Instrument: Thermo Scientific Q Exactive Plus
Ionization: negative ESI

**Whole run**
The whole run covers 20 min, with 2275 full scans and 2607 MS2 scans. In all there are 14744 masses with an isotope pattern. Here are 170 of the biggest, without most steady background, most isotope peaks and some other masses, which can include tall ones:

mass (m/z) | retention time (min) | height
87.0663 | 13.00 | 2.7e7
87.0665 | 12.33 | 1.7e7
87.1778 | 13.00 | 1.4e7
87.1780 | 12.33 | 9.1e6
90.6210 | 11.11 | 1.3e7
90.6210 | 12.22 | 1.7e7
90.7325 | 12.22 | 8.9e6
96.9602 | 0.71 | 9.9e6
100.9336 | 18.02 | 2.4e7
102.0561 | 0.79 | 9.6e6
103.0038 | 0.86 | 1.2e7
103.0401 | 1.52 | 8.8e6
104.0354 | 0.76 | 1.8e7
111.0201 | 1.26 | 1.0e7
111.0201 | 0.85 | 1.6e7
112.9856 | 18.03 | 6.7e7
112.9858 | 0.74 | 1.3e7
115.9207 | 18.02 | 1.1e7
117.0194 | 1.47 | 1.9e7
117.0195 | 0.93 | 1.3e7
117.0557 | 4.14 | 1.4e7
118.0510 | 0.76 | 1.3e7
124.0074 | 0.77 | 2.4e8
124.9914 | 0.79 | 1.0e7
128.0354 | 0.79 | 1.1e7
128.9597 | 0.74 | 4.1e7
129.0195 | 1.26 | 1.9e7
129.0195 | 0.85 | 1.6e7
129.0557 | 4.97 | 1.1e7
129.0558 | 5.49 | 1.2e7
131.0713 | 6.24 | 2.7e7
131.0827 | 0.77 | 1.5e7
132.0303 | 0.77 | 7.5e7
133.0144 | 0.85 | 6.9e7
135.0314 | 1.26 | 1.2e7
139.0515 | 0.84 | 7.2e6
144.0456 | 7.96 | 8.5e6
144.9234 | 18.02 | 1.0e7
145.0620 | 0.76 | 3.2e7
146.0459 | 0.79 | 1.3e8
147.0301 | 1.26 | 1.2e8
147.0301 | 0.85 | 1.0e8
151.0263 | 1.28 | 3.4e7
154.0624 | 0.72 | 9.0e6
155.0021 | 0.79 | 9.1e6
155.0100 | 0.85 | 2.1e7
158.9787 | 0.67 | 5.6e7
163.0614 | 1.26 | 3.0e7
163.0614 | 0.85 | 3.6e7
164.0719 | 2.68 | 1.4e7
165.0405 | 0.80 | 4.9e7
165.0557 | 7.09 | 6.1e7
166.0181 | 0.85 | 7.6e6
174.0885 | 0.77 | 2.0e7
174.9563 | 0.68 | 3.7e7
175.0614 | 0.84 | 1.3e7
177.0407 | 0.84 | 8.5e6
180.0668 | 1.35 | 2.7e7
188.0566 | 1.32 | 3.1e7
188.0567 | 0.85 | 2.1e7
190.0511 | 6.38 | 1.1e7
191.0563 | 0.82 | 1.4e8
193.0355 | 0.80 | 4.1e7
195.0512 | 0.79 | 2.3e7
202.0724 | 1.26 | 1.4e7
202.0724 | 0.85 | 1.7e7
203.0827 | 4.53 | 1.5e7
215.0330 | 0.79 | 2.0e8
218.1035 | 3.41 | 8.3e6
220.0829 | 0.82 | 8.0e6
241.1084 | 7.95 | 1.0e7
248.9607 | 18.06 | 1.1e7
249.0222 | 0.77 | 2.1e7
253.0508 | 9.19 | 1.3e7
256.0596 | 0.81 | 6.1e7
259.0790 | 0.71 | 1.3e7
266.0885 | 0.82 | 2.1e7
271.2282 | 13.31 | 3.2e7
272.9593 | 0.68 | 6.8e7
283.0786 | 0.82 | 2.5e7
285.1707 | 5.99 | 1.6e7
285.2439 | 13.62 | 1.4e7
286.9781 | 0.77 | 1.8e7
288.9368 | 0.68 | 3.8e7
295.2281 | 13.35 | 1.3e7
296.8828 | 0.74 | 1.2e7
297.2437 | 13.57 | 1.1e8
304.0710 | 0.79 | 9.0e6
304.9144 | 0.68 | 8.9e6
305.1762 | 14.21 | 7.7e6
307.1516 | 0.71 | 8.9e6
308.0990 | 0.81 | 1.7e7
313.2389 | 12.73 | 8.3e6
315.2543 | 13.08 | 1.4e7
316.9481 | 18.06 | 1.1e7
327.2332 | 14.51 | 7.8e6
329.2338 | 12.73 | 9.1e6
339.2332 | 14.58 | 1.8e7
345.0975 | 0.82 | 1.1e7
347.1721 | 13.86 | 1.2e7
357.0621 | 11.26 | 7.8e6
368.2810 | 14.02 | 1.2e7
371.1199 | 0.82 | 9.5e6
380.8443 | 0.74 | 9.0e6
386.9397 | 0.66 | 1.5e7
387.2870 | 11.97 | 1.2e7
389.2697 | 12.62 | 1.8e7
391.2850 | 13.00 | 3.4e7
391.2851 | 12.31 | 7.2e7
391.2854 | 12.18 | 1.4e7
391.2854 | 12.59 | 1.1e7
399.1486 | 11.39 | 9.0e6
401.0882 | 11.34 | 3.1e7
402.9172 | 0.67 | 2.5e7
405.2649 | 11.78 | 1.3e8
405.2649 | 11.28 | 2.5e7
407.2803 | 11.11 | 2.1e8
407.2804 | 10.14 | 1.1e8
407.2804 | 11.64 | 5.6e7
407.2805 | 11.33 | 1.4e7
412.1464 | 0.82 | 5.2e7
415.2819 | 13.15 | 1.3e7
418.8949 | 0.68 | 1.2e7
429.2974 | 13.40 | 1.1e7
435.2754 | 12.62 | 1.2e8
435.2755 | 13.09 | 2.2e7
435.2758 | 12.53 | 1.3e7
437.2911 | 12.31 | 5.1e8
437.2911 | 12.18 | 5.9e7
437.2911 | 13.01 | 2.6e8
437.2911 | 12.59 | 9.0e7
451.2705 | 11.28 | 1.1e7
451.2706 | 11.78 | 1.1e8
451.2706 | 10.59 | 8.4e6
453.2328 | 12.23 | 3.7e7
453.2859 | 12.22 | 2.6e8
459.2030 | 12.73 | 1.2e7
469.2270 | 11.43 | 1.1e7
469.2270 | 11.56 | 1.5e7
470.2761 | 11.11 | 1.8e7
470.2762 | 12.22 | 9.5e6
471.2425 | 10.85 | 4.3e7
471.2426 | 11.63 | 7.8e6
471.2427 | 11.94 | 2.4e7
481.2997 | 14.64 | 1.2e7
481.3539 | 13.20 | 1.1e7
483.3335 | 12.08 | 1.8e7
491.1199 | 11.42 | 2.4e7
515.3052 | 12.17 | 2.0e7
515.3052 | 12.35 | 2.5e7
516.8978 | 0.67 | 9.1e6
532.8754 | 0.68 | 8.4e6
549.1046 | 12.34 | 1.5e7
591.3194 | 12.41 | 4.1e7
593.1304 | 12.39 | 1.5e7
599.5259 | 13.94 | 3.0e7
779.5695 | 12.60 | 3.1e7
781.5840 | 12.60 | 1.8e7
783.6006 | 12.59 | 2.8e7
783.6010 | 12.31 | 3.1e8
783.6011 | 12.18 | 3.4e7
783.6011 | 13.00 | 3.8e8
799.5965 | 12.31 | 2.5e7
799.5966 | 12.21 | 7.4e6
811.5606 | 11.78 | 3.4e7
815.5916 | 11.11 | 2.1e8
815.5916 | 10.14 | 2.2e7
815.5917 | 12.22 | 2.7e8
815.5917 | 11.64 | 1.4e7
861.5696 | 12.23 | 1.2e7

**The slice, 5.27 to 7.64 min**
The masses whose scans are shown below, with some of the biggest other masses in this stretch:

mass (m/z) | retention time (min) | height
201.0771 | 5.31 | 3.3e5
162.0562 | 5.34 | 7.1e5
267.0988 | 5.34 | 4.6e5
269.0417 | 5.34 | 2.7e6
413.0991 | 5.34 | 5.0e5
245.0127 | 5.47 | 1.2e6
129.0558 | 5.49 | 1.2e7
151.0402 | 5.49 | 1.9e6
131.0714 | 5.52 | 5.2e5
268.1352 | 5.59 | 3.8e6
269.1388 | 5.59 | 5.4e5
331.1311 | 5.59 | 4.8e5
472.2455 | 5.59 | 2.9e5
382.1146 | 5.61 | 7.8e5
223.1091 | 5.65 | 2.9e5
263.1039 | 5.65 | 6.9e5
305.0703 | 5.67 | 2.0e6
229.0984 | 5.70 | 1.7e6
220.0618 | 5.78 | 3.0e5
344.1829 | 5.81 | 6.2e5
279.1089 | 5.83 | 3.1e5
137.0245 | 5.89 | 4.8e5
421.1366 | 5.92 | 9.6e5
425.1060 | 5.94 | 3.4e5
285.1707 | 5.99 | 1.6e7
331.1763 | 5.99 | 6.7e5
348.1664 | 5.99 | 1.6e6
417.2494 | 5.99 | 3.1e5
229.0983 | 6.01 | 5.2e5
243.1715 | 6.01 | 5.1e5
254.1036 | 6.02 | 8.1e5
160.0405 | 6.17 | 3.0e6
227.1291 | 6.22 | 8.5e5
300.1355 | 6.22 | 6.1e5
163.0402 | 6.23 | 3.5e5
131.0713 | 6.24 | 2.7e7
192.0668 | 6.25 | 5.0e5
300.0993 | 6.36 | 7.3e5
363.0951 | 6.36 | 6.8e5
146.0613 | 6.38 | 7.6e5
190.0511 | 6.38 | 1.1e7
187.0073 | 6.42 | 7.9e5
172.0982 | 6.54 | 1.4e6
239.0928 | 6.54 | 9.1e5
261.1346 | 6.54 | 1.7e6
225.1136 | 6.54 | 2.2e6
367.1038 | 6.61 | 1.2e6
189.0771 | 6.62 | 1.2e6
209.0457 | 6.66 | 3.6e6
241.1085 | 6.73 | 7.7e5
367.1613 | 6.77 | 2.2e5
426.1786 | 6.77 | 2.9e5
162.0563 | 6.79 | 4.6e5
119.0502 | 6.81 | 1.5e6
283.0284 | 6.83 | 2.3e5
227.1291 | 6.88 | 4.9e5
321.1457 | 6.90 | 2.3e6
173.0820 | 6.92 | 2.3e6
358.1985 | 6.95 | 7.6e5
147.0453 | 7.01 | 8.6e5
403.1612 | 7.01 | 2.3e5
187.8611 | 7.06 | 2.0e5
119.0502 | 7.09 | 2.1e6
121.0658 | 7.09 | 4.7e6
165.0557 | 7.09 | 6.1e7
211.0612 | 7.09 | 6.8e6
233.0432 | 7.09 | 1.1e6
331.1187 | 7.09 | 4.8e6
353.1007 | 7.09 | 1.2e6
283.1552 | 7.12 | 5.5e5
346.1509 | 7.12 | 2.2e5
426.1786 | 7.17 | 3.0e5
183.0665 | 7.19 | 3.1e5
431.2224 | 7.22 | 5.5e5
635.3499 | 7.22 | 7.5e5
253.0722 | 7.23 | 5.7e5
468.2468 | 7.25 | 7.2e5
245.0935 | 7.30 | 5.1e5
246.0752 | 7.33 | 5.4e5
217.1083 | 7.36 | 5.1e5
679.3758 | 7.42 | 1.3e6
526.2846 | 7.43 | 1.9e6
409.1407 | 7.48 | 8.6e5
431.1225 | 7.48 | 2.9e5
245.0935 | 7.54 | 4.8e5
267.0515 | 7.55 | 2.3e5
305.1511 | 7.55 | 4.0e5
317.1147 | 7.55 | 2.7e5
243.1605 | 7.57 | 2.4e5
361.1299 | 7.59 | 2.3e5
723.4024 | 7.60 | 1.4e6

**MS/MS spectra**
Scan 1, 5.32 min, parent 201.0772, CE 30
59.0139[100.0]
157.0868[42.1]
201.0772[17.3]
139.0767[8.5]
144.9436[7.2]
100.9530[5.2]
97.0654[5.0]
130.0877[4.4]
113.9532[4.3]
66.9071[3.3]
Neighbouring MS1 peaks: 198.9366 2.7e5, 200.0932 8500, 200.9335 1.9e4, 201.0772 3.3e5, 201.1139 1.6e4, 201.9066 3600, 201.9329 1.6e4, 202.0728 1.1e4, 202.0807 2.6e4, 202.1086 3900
C9H13O5-; most likely C9H14O5 as [M-H]-. No structure assigned. Estimated probability 0.98.
Assigned peaks:
- 59.0139 C2H3O2- loss of C7H10O3
- 97.0654 C6H9O- loss of C3H4O4
- 139.0767 C8H11O2- loss of CH2O3
- 157.0868 C8H13O3- loss of CO2
- 201.0772 C9H13O5- precursor

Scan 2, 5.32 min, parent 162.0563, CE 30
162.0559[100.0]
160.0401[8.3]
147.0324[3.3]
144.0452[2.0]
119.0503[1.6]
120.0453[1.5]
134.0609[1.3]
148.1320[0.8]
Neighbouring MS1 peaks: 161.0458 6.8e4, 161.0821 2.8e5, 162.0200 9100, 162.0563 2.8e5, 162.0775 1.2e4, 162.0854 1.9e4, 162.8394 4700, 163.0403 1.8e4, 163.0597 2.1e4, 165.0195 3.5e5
The ion is C9H8NO2-. Estimated probability 1.00.
Assigned peaks:
- 119.0503 C8H7O- loss of HNCO
- 120.0453 C7H6NO- loss of C2H2O
- 134.0609 C8H8NO- loss of CO
- 144.0452 C9H6NO- loss of H2O
- 147.0324 C8H5NO2-•
- 162.0559 C9H8NO2- precursor

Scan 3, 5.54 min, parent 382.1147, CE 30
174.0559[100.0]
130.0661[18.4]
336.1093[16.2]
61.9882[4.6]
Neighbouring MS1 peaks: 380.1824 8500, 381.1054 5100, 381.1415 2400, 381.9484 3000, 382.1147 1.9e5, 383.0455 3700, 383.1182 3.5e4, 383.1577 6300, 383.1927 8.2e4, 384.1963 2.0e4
The ion is C17H20NO9-. Estimated probability 1.00.
Assigned peaks:
- 130.0661 C9H8N-
- 174.0559 C10H8NO2-
- 336.1093 C16H18NO7- loss of CH2O2

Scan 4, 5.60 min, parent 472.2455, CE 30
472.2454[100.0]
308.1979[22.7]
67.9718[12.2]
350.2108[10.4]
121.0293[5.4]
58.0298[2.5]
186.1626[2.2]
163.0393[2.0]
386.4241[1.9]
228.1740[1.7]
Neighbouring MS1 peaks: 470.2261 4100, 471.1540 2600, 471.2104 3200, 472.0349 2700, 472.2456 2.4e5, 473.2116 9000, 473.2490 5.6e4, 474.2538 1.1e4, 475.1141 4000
The ion is C25H34N3O6-. Estimated probability 1.00. Likely class: Phenols.
Assigned peaks:
- 58.0298 C2H4NO-
- 121.0293 C7H5O2-
- 163.0393 C9H7O3-
- 308.1979 C16H26N3O3- loss of C9H8O3
- 350.2108 C20H30O5-•
- 472.2454 C25H34N3O6- precursor

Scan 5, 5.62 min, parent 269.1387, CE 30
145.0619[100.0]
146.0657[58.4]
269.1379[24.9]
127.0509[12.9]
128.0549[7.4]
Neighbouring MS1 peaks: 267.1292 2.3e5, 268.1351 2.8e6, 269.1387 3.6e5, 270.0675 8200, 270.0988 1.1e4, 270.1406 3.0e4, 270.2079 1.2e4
No formula scored well. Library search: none.

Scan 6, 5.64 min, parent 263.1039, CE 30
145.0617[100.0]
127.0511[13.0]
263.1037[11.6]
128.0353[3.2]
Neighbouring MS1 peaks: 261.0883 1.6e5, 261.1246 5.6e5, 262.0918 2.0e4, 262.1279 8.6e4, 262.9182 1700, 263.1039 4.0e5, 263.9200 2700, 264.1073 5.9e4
Neutral formula C13H16N2O4 ([M-H]-); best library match Phenylacetylglutamine, SMILES NC(=O)CCC(NC(=O)Cc1ccccc1)C(=O)O.
Assigned peaks:
- 127.0511 C5H7N2O2- loss of C8H8O2
- 128.0353 C5H6NO3- loss of C8H9NO
- 145.0617 C5H9N2O3- loss of C8H6O
- 263.1037 C13H15N2O4- precursor

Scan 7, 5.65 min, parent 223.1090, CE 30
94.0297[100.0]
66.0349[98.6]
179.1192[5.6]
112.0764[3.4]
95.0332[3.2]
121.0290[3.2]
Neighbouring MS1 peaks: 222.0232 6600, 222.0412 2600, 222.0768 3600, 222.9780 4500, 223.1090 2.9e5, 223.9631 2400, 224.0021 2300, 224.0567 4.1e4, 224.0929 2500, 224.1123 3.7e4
C11H15N2O3-; most likely C11H16N2O3 as [M-H]-. No structure assigned. Estimated probability 0.98.
Possible structures for C11H16N2O3 [M-H]- (probability):
- 2-amino-6-(2-formylpyrrol-1-yl)hexanoic acid, NC(CCCCn1cccc1C=O)C(=O)O, p=0.11
- something else, p=0.89
Assigned peaks:
- 66.0349 C4H4N- loss of C7H11NO3
- 94.0297 C5H4NO- loss of C6H11NO2
- 179.1192 C10H15N2O- loss of CO2

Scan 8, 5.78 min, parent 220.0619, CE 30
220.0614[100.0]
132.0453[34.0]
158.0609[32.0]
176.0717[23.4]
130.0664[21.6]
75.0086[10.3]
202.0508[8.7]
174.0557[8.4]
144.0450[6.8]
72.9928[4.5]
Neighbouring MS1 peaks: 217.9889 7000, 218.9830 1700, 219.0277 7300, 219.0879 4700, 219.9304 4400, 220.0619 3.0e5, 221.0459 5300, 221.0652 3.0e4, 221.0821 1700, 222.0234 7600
The ion is C11H10NO4-. Estimated probability 1.00.
Assigned peaks:
- 72.9928 C2HO3- loss of C9H9NO
- 75.0086 C2H3O3- loss of C9H7NO
- 130.0664 C9H8N- loss of C2H2O4
- 132.0453 C8H6NO- loss of C3H4O3
- 144.0450 C9H6NO- loss of C2H4O3
- 158.0609 C10H8NO- loss of CH2O3
- 174.0557 C10H8NO2- loss of CH2O2
- 176.0717 C10H10NO2- loss of CO2
- 202.0508 C11H8NO3- loss of H2O
- 220.0614 C11H10NO4- precursor

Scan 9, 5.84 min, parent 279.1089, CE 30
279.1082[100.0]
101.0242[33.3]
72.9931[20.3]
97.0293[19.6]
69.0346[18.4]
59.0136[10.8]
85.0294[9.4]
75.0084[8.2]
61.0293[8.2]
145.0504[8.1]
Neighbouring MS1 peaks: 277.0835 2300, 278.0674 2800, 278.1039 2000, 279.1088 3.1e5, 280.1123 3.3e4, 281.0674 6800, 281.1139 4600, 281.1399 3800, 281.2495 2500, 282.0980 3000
The ion is C11H19O8-. Estimated probability 0.99.
Assigned peaks:
- 59.0136 C2H3O2-
- 61.0293 C2H5O2-
- 69.0346 C4H5O-
- 72.9931 C2HO3-
- 75.0084 C2H3O3-
- 85.0294 C4H5O2- loss of C7H14O6
- 97.0293 C5H5O2- loss of C6H14O6
- 101.0242 C4H5O3- loss of C7H14O5
- 145.0504 C6H9O4- loss of C5H10O4
- 279.1082 C11H19O8- precursor

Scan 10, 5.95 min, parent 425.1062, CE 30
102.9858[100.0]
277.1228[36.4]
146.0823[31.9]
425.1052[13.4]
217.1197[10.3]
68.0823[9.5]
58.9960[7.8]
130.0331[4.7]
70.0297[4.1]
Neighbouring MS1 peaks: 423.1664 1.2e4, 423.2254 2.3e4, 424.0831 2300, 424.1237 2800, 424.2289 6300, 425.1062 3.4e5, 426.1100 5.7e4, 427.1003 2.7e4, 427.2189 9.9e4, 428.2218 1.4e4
Formula C15H26N2O8S2 ([M-H]-), rings plus double bonds: 4. No structure assigned.
Assigned peaks:
- 58.9960 C2H3S-
- 70.0297 C3H4NO-
- 102.9858 C3H3O2S-
- 130.0331 C5H8NOS-
- 146.0823 C6H12NO3-
- 217.1197 C9H17N2O4-
- 277.1228 C11H21N2O4S- loss of C4H4O4S
- 425.1052 C15H25N2O8S2- precursor

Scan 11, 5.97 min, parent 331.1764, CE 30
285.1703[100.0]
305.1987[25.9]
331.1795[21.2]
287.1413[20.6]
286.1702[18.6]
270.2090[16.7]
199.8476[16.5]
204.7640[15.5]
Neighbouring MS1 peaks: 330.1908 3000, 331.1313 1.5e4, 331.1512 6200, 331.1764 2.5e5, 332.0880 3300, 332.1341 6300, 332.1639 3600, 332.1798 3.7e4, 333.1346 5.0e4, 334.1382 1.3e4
Ion formula probably C16H27O7-.

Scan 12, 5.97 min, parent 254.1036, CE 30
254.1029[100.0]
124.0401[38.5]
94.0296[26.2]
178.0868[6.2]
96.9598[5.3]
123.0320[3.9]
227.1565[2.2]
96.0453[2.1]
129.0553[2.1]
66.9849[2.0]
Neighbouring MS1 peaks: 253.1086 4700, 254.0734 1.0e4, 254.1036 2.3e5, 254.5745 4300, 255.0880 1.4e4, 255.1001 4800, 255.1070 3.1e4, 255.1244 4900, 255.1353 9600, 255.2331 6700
C12H16NO5-; most likely C12H17NO5 as [M-H]-. No structure assigned. Estimated probability 0.73.
Possible structures for C12H17NO5 [M-H]- (probability):
- O=Cc1ccc(CO)n1CCCCC(O)C(=O)O (in silico), p=0.12
- something else, p=0.88
Assigned peaks:
- 94.0296 C5H4NO- loss of C7H12O4
- 96.0453 C5H6NO- loss of C7H10O4
- 123.0320 C6H5NO2-•
- 124.0401 C6H6NO2- loss of C6H10O3
- 129.0553 C6H9O3- loss of C6H7NO2
- 178.0868 C10H12NO2- loss of C2H4O3
- 254.1029 C12H16NO5- precursor

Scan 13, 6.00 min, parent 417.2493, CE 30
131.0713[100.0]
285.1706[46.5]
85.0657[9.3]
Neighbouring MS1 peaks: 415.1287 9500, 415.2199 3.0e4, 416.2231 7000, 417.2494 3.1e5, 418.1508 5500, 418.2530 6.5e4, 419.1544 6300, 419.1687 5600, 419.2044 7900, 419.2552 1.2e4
Ion formula probably C21H37O8-. Estimated probability 0.53.
Assigned peaks:
- 85.0657 C5H9O-
- 131.0713 C6H11O3-
- 285.1706 C15H25O5- loss of C6H12O3

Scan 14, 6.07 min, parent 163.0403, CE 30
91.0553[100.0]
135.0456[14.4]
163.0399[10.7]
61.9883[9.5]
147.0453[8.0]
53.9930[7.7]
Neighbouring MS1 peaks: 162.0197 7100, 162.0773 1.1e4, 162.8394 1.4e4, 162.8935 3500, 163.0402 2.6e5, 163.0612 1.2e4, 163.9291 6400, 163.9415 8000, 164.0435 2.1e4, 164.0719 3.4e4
C9H7O3-; most likely C9H8O3 as [M-H]-. No structure assigned. Estimated probability 0.99.
Possible structures for C9H8O3 [M-H]- (probability):
- Phenylpyruvic acid, O=C(O)C(=O)Cc1ccccc1, p=0.25
- hydroxy cinnamate, O=C(C=Cc1ccccc1)OO, p=0.04
- something else, p=0.71
Assigned peaks:
- 91.0553 C7H7- loss of C2O3
- 135.0456 C8H7O2- loss of CO
- 163.0399 C9H7O3- precursor

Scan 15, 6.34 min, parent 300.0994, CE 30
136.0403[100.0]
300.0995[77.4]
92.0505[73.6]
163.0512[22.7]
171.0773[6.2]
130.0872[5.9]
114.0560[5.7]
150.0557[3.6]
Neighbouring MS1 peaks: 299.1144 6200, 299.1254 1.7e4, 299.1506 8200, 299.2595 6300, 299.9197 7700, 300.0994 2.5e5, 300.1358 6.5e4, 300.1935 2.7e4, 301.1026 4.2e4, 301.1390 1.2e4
The ion is C15H14N3O4-. Estimated probability 0.93.
Assigned peaks:
- 92.0505 C6H6N-
- 114.0560 C5H8NO2- loss of C10H6N2O2
- 136.0403 C7H6NO2- loss of C8H8N2O2
- 163.0512 C8H7N2O2- loss of C7H7NO2
- 300.0995 C15H14N3O4- precursor

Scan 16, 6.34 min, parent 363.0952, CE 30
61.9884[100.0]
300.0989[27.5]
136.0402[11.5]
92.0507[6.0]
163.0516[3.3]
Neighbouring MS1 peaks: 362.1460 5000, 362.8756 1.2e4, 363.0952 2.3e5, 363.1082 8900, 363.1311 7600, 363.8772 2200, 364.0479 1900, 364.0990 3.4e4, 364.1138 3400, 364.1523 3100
Level 4: C15H15N4O7-.
Assigned peaks:
- 92.0507 C6H6N-
- 136.0402 C7H6NO2-

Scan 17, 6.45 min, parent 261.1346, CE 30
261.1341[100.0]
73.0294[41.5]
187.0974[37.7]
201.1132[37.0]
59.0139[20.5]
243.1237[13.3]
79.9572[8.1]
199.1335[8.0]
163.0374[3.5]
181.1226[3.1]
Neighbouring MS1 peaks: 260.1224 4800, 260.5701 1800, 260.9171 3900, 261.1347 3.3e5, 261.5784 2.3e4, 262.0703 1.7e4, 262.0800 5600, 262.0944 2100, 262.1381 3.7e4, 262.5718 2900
The ion is C12H21O6-. Estimated probability 1.00.
Assigned peaks:
- 59.0139 C2H3O2-
- 73.0294 C3H5O2- loss of C9H16O4
- 181.1226 C11H17O2- loss of CH4O4
- 187.0974 C9H15O4- loss of C3H6O2
- 199.1335 C11H19O3- loss of CH2O3
- 201.1132 C10H17O4- loss of C2H4O2
- 243.1237 C12H19O5- loss of H2O
- 261.1341 C12H21O6- precursor

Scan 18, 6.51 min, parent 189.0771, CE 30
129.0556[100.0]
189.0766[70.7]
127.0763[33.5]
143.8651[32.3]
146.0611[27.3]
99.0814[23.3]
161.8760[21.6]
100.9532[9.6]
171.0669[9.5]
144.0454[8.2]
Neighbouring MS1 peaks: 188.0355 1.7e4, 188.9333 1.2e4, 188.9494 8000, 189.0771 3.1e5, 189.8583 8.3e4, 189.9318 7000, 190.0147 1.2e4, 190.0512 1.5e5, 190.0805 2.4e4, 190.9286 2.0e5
The ion is C8H13O5-. A better scan would help confirm this. Estimated probability 0.97.
Assigned peaks:
- 99.0814 C6H11O- loss of C2H2O4
- 127.0763 C7H11O2- loss of CH2O3
- 129.0556 C6H9O3- loss of C2H4O2
- 171.0669 C8H11O4- loss of H2O
- 189.0766 C8H13O5- precursor

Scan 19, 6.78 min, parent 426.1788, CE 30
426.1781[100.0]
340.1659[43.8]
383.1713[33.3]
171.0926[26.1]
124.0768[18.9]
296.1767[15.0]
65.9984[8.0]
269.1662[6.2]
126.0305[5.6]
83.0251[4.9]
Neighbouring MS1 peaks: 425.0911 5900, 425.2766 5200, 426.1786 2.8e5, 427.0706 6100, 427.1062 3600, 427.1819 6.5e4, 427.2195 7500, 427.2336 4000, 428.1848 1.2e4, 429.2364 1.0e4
C21H24N5O5-; most likely C21H25N5O5 as [M-H]-. No structure assigned. Estimated probability 0.96.
Assigned peaks:
- 65.9984 C3NO-
- 83.0251 C3H3N2O-
- 124.0768 C7H10NO-
- 126.0305 C4H4N3O2-
- 171.0926 C11H11N2-
- 269.1662 C17H21N2O- loss of C4H3N3O4
- 296.1767 C18H22N3O- loss of C3H2N2O4
- 340.1659 C19H22N3O3- loss of C2H2N2O2
- 383.1713 C20H23N4O4- loss of HNCO
- 426.1781 C21H24N5O5- precursor

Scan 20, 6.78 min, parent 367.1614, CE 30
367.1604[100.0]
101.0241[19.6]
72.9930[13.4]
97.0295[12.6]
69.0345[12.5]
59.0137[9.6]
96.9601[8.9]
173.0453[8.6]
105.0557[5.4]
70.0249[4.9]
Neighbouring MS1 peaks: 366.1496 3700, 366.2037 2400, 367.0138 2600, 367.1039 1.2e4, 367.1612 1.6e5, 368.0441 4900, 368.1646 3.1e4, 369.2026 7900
The ion is C15H27O10-. Estimated probability 0.99.
Assigned peaks:
- 59.0137 C2H3O2-
- 69.0345 C4H5O-
- 72.9930 C2HO3-
- 97.0295 C5H5O2-
- 101.0241 C4H5O3-
- 105.0557 C4H9O3-
- 173.0453 C7H9O5- loss of C8H18O5
- 367.1604 C15H27O10- precursor

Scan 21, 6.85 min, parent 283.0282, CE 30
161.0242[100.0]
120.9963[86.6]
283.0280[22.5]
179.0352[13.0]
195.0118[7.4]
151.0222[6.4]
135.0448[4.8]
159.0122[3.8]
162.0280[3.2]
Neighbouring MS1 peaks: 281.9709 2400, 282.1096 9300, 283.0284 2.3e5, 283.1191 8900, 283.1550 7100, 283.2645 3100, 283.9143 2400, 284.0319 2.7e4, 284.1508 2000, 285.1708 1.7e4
Ion formula probably C12H11O6S-. Estimated probability 0.79.
Assigned peaks:
- 120.9963 C3H5O3S- loss of C9H6O3
- 135.0448 C8H7O2- loss of C4H4O4S
- 151.0222 C8H7OS- loss of C4H4O5
- 161.0242 C9H5O3- loss of C3H6O3S
- 179.0352 C9H7O4- loss of C3H4O2S
- 195.0118 C9H7O3S- loss of C3H4O3
- 283.0280 C12H11O6S- precursor

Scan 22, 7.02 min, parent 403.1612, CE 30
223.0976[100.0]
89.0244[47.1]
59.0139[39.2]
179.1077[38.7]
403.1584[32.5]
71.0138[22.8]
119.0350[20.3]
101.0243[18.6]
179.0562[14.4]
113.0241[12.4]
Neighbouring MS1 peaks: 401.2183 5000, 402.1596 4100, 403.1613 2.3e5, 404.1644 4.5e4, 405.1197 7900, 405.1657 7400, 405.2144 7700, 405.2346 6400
The ion is C18H27O10-. Estimated probability 1.00.
Assigned peaks:
- 59.0139 C2H3O2-
- 71.0138 C3H3O2-
- 89.0244 C3H5O3-
- 101.0243 C4H5O3-
- 113.0241 C5H5O3-
- 119.0350 C4H7O4-
- 179.0562 C6H11O6-
- 179.1077 C11H15O2-
- 223.0976 C12H15O4- loss of C6H12O6
- 403.1584 C18H27O10- precursor

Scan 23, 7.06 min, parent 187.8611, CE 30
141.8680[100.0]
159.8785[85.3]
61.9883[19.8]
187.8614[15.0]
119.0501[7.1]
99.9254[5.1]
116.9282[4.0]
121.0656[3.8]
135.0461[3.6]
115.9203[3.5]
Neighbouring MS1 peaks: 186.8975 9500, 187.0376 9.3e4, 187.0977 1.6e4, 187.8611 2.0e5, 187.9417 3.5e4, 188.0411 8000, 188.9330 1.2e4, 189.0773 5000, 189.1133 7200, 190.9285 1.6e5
Reads as inorganic or metal-containing ion. Estimated probability 0.80.

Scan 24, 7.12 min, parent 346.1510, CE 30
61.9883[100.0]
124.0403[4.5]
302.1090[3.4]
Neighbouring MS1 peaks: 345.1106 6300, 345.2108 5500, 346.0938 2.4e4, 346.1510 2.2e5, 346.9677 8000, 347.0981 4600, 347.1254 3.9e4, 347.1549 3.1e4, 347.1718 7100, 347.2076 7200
The ion is C15H24NO8-. Estimated probability 0.92.
Assigned peaks:
- 124.0403 C6H6NO2-

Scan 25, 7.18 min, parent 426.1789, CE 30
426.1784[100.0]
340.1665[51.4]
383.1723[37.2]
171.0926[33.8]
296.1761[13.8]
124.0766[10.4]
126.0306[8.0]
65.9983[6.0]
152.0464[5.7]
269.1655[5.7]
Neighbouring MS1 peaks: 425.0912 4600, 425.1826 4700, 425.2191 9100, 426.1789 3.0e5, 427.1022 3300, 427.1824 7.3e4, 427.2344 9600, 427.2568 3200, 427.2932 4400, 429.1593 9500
C21H24N5O5-; most likely C21H25N5O5 as [M-H]-. No structure assigned. Estimated probability 0.94.
Assigned peaks:
- 65.9983 C3NO-
- 124.0766 C7H10NO-
- 126.0306 C4H4N3O2-
- 152.0464 C6H6N3O2-
- 171.0926 C11H11N2-
- 269.1655 C17H21N2O- loss of C4H3N3O4
- 296.1761 C18H22N3O- loss of C3H2N2O4
- 340.1665 C19H22N3O3- loss of C2H2N2O2
- 383.1723 C20H23N4O4- loss of HNCO
- 426.1784 C21H24N5O5- precursor

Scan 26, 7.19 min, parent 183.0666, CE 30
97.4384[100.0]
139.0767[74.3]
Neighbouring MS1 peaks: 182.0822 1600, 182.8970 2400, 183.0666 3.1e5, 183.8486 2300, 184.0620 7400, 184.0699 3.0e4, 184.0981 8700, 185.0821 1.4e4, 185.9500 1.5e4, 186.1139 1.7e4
The ion is C9H11O4-. Another ion of the same compound would help confirm this. Some main peaks are unassigned, so the spectrum may be mixed.

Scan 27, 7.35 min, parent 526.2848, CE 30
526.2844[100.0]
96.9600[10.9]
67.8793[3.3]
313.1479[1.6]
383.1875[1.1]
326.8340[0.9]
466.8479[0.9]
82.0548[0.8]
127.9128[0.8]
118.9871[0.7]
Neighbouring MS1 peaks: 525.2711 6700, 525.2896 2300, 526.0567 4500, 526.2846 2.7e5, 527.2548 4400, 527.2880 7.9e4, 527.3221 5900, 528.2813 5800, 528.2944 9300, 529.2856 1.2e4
Ion formula probably C27H44NO7S-. Estimated probability 0.51.
Assigned peaks:
- 96.9600 HO4S-
- 313.1479 C16H25O4S-
- 526.2844 C27H44NO7S- precursor

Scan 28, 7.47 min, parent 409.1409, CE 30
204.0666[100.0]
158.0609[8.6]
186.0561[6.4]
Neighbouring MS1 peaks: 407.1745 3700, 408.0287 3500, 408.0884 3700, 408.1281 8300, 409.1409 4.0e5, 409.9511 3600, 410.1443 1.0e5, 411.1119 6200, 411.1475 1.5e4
The ion is C22H21N2O6-. Estimated probability 1.00.
Assigned peaks:
- 158.0609 C10H8NO-
- 186.0561 C11H8NO2-
- 204.0666 C11H10NO3-

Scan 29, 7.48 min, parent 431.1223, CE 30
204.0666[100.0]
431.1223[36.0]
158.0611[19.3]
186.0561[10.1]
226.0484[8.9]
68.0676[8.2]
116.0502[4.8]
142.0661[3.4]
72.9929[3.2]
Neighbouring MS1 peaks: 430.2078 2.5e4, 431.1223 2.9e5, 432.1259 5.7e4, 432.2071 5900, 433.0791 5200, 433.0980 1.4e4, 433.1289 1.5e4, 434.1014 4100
Ion formula probably C22H20N2NaO6-. Another ion of the same compound would help confirm this. Estimated probability 0.90.
Assigned peaks:
- 116.0502 C8H6N-
- 158.0611 C10H8NO-
- 186.0561 C11H8NO2-
- 204.0666 C11H10NO3-
- 226.0484 C11H9NNaO3-
- 431.1223 C22H20N2NaO6- precursor

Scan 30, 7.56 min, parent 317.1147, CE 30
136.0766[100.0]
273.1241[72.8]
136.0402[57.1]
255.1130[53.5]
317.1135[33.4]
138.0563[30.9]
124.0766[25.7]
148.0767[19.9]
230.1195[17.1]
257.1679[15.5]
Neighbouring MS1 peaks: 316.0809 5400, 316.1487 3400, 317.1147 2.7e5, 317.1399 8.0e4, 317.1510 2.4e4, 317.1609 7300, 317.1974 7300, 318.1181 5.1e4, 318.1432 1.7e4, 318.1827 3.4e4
C16H17N2O5-; most likely C16H18N2O5 as [M-H]-. No structure assigned. Estimated probability 0.93.
Possible structures for C16H18N2O5 [M-H]- (probability):
- C=CC1=C(C)C(=O)NC1(O)C=C1NC(=O)C(CCC(=O)O)=C1C, p=0.16
- C=CC1=C(C)C(O)(C=C2NC(=O)C(CCC(=O)O)=C2C)NC1=O, p=0.11
- C=CC1=C(C)C(=CC2(O)NC(=O)C(CCC(=O)O)=C2C)NC1=O, p=0.05
- something else, p=0.68
Assigned peaks:
- 124.0766 C7H10NO- loss of C9H7NO4
- 136.0402 C7H6NO2- loss of C9H11NO3
- 136.0766 C8H10NO- loss of C8H7NO4
- 138.0563 C7H8NO2- loss of C9H9NO3
- 148.0767 C9H10NO- loss of C7H7NO4
- 230.1195 C14H16NO2- loss of C2HNO3
- 255.1130 C15H15N2O2- loss of CH2O3
- 273.1241 C15H17N2O3- loss of CO2
- 317.1135 C16H17N2O5- precursor

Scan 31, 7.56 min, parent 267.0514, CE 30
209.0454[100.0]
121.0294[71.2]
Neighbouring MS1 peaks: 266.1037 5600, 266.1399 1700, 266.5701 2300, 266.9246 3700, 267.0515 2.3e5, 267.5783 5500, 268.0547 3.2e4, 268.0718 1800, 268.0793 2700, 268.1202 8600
C12H11O7-; most likely C12H12O7 as [M-H]-. No structure assigned. Estimated probability 0.71.
Assigned peaks:
- 121.0294 C7H5O2- loss of C5H6O5
- 209.0454 C10H9O5- loss of C2H2O2

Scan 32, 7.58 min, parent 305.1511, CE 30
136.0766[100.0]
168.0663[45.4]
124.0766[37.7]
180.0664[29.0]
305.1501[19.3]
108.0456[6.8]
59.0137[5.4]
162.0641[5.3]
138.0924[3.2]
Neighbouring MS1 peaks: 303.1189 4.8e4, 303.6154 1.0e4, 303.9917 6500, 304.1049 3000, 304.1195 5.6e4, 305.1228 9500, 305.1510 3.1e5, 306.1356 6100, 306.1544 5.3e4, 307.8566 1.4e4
The ion is C16H21N2O4-. Estimated probability 0.91.
Assigned peaks:
- 59.0137 C2H3O2-
- 108.0456 C6H6NO- loss of C10H15NO3
- 124.0766 C7H10NO- loss of C9H11NO3
- 136.0766 C8H10NO- loss of C8H11NO3
- 168.0663 C8H10NO3- loss of C8H11NO
- 180.0664 C9H10NO3- loss of C7H11NO
- 305.1501 C16H21N2O4- precursor

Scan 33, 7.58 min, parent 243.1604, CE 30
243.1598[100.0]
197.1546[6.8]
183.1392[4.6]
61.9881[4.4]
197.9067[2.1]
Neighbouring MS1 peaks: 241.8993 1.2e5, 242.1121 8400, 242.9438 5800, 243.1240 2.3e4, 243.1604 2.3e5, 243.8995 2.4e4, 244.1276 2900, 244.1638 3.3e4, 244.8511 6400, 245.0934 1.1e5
The ion is C13H23O4-. Estimated probability 0.99.
Assigned peaks:
- 183.1392 C11H19O2- loss of C2H4O2
- 197.1546 C12H21O2- loss of CH2O2
- 243.1598 C13H23O4- precursor

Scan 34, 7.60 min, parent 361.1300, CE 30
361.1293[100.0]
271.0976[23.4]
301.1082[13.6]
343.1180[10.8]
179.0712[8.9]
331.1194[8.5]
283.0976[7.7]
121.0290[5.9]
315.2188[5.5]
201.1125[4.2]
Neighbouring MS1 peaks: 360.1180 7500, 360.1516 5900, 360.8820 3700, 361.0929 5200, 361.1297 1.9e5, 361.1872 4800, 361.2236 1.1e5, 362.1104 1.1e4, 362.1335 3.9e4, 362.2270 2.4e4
The ion is C19H21O7-. Estimated probability 1.00.
Assigned peaks:
- 121.0290 C7H5O2-
- 179.0712 C10H11O3- loss of C9H10O4
- 271.0976 C16H15O4- loss of C3H6O3
- 283.0976 C17H15O4- loss of C2H6O3
- 301.1082 C17H17O5- loss of C2H4O2
- 331.1194 C18H19O6- loss of CH2O
- 343.1180 C19H19O6- loss of H2O
- 361.1293 C19H21O7- precursor

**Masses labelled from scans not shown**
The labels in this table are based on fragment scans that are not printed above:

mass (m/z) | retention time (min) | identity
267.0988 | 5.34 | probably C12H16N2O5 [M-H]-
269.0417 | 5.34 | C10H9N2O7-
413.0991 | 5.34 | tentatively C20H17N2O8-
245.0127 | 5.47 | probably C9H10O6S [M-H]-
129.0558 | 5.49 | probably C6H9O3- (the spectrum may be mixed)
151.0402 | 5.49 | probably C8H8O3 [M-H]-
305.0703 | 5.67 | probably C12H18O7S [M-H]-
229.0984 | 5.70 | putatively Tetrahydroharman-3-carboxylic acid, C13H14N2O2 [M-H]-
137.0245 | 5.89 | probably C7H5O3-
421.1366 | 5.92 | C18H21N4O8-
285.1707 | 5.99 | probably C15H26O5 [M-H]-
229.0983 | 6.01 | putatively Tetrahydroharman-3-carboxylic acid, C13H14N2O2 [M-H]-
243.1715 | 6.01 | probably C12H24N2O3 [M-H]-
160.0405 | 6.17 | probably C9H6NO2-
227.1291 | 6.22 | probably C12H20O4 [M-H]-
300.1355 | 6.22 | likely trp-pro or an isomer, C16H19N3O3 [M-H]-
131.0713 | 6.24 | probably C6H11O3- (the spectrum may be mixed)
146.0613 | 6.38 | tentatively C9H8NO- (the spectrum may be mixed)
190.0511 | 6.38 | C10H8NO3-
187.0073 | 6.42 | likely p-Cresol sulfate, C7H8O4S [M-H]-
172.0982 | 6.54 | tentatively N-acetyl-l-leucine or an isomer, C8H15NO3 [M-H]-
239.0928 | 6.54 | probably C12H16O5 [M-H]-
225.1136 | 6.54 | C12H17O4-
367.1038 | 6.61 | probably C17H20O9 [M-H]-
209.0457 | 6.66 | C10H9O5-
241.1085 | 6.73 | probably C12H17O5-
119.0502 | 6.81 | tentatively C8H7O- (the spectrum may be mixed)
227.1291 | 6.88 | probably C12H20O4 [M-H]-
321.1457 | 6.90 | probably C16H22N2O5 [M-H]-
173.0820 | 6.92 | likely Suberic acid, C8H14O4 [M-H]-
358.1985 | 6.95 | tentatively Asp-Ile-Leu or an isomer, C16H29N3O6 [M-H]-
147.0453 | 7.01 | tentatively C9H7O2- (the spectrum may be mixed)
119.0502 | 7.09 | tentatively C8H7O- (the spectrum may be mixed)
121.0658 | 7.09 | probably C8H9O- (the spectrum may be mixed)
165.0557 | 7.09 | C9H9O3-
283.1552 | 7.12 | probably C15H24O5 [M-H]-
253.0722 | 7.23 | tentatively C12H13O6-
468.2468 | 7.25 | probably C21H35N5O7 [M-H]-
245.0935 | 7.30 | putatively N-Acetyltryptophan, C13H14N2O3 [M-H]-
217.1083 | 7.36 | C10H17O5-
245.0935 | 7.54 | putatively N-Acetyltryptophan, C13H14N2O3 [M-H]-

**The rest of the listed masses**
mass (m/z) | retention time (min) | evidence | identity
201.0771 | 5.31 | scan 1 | probably C9H14O5 [M-H]-
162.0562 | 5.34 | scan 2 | C9H8NO2-
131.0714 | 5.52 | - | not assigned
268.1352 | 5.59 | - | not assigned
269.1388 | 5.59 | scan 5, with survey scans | probably an isotope peak of 268.1352
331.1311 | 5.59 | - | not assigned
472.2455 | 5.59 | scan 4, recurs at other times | C25H34N3O6- (perhaps background, or a peak's tail)
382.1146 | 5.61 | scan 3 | C17H20NO9-
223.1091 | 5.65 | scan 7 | probably C11H16N2O3 [M-H]-
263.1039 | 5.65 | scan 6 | putatively Phenylacetylglutamine, C13H16N2O4 [M-H]-
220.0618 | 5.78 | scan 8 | C11H10NO4-
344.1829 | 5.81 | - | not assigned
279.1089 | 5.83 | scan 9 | C11H19O8-
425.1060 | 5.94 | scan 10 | probably C15H26N2O8S2 [M-H]-
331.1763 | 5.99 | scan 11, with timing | probably [M+HCOO]- of the molecule that gives 285.1707 (C15H26O5)
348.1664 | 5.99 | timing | probably [M+NO3]- of the molecule that gives 285.1707 (C15H26O5)
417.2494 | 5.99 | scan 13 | tentatively C21H37O8-
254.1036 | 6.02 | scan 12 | probably C12H17NO5 [M-H]-
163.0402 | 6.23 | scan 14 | probably C9H8O3 [M-H]-
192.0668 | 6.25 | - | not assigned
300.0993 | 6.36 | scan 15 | C15H14N3O4-
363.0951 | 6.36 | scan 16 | C15H15N4O7-
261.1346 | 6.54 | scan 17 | C12H21O6-
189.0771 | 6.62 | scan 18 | probably C8H13O5-
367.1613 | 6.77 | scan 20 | C15H27O10-
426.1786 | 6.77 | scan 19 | probably C21H25N5O5 [M-H]-
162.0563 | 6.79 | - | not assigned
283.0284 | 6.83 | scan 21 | tentatively C12H11O6S-
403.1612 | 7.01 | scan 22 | C18H27O10-
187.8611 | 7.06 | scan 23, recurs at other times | probably an inorganic or metal-containing ion (perhaps background, or a peak's tail)
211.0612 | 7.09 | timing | probably [M+HCOO]- of the molecule that gives 165.0557 (C9H10O3)
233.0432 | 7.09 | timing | probably [M-H+HCOONa]- of the molecule that gives 165.0557 (C9H10O3)
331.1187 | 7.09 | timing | probably [2M-H]- of the molecule that gives 165.0557 (C9H10O3)
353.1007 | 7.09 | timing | probably [2M+Na-2H]- of the molecule that gives 165.0557 (C9H10O3)
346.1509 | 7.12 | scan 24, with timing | probably [M+NO3]- of the molecule that gives 283.1552 (C15H24O5)
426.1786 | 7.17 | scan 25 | probably C21H25N5O5 [M-H]-
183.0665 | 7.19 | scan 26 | probably C9H11O4- (the spectrum may be mixed)
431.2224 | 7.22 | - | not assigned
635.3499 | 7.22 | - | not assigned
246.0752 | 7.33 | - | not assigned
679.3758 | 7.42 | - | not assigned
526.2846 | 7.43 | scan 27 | tentatively C27H44NO7S-
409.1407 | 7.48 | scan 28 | C22H21N2O6-
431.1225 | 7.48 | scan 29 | tentatively C22H20N2NaO6-
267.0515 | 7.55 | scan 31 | probably C12H12O7 [M-H]-
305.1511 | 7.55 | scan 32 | C16H21N2O4-
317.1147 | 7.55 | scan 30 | probably C16H18N2O5 [M-H]-
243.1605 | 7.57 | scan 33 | C13H23O4-
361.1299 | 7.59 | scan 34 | C19H21O7-
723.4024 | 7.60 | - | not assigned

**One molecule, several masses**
- At 5.99 min, 3 masses probably come from one molecule, C15H26O5: 285.1707 [M-H]-, 331.1763 [M+HCOO]- and 348.1664 [M+NO3]-.
- At 7.09 min, 5 masses probably come from one molecule, C9H10O3: 165.0557 [M-H]-, 211.0612 [M+HCOO]-, 233.0432 [M-H+HCOONa]-, 331.1187 [2M-H]- and 353.1007 [2M+Na-2H]-.
- At 7.12 min, 2 masses probably come from one molecule, C15H24O5: 283.1552 [M-H]- and 346.1509 [M+NO3]-.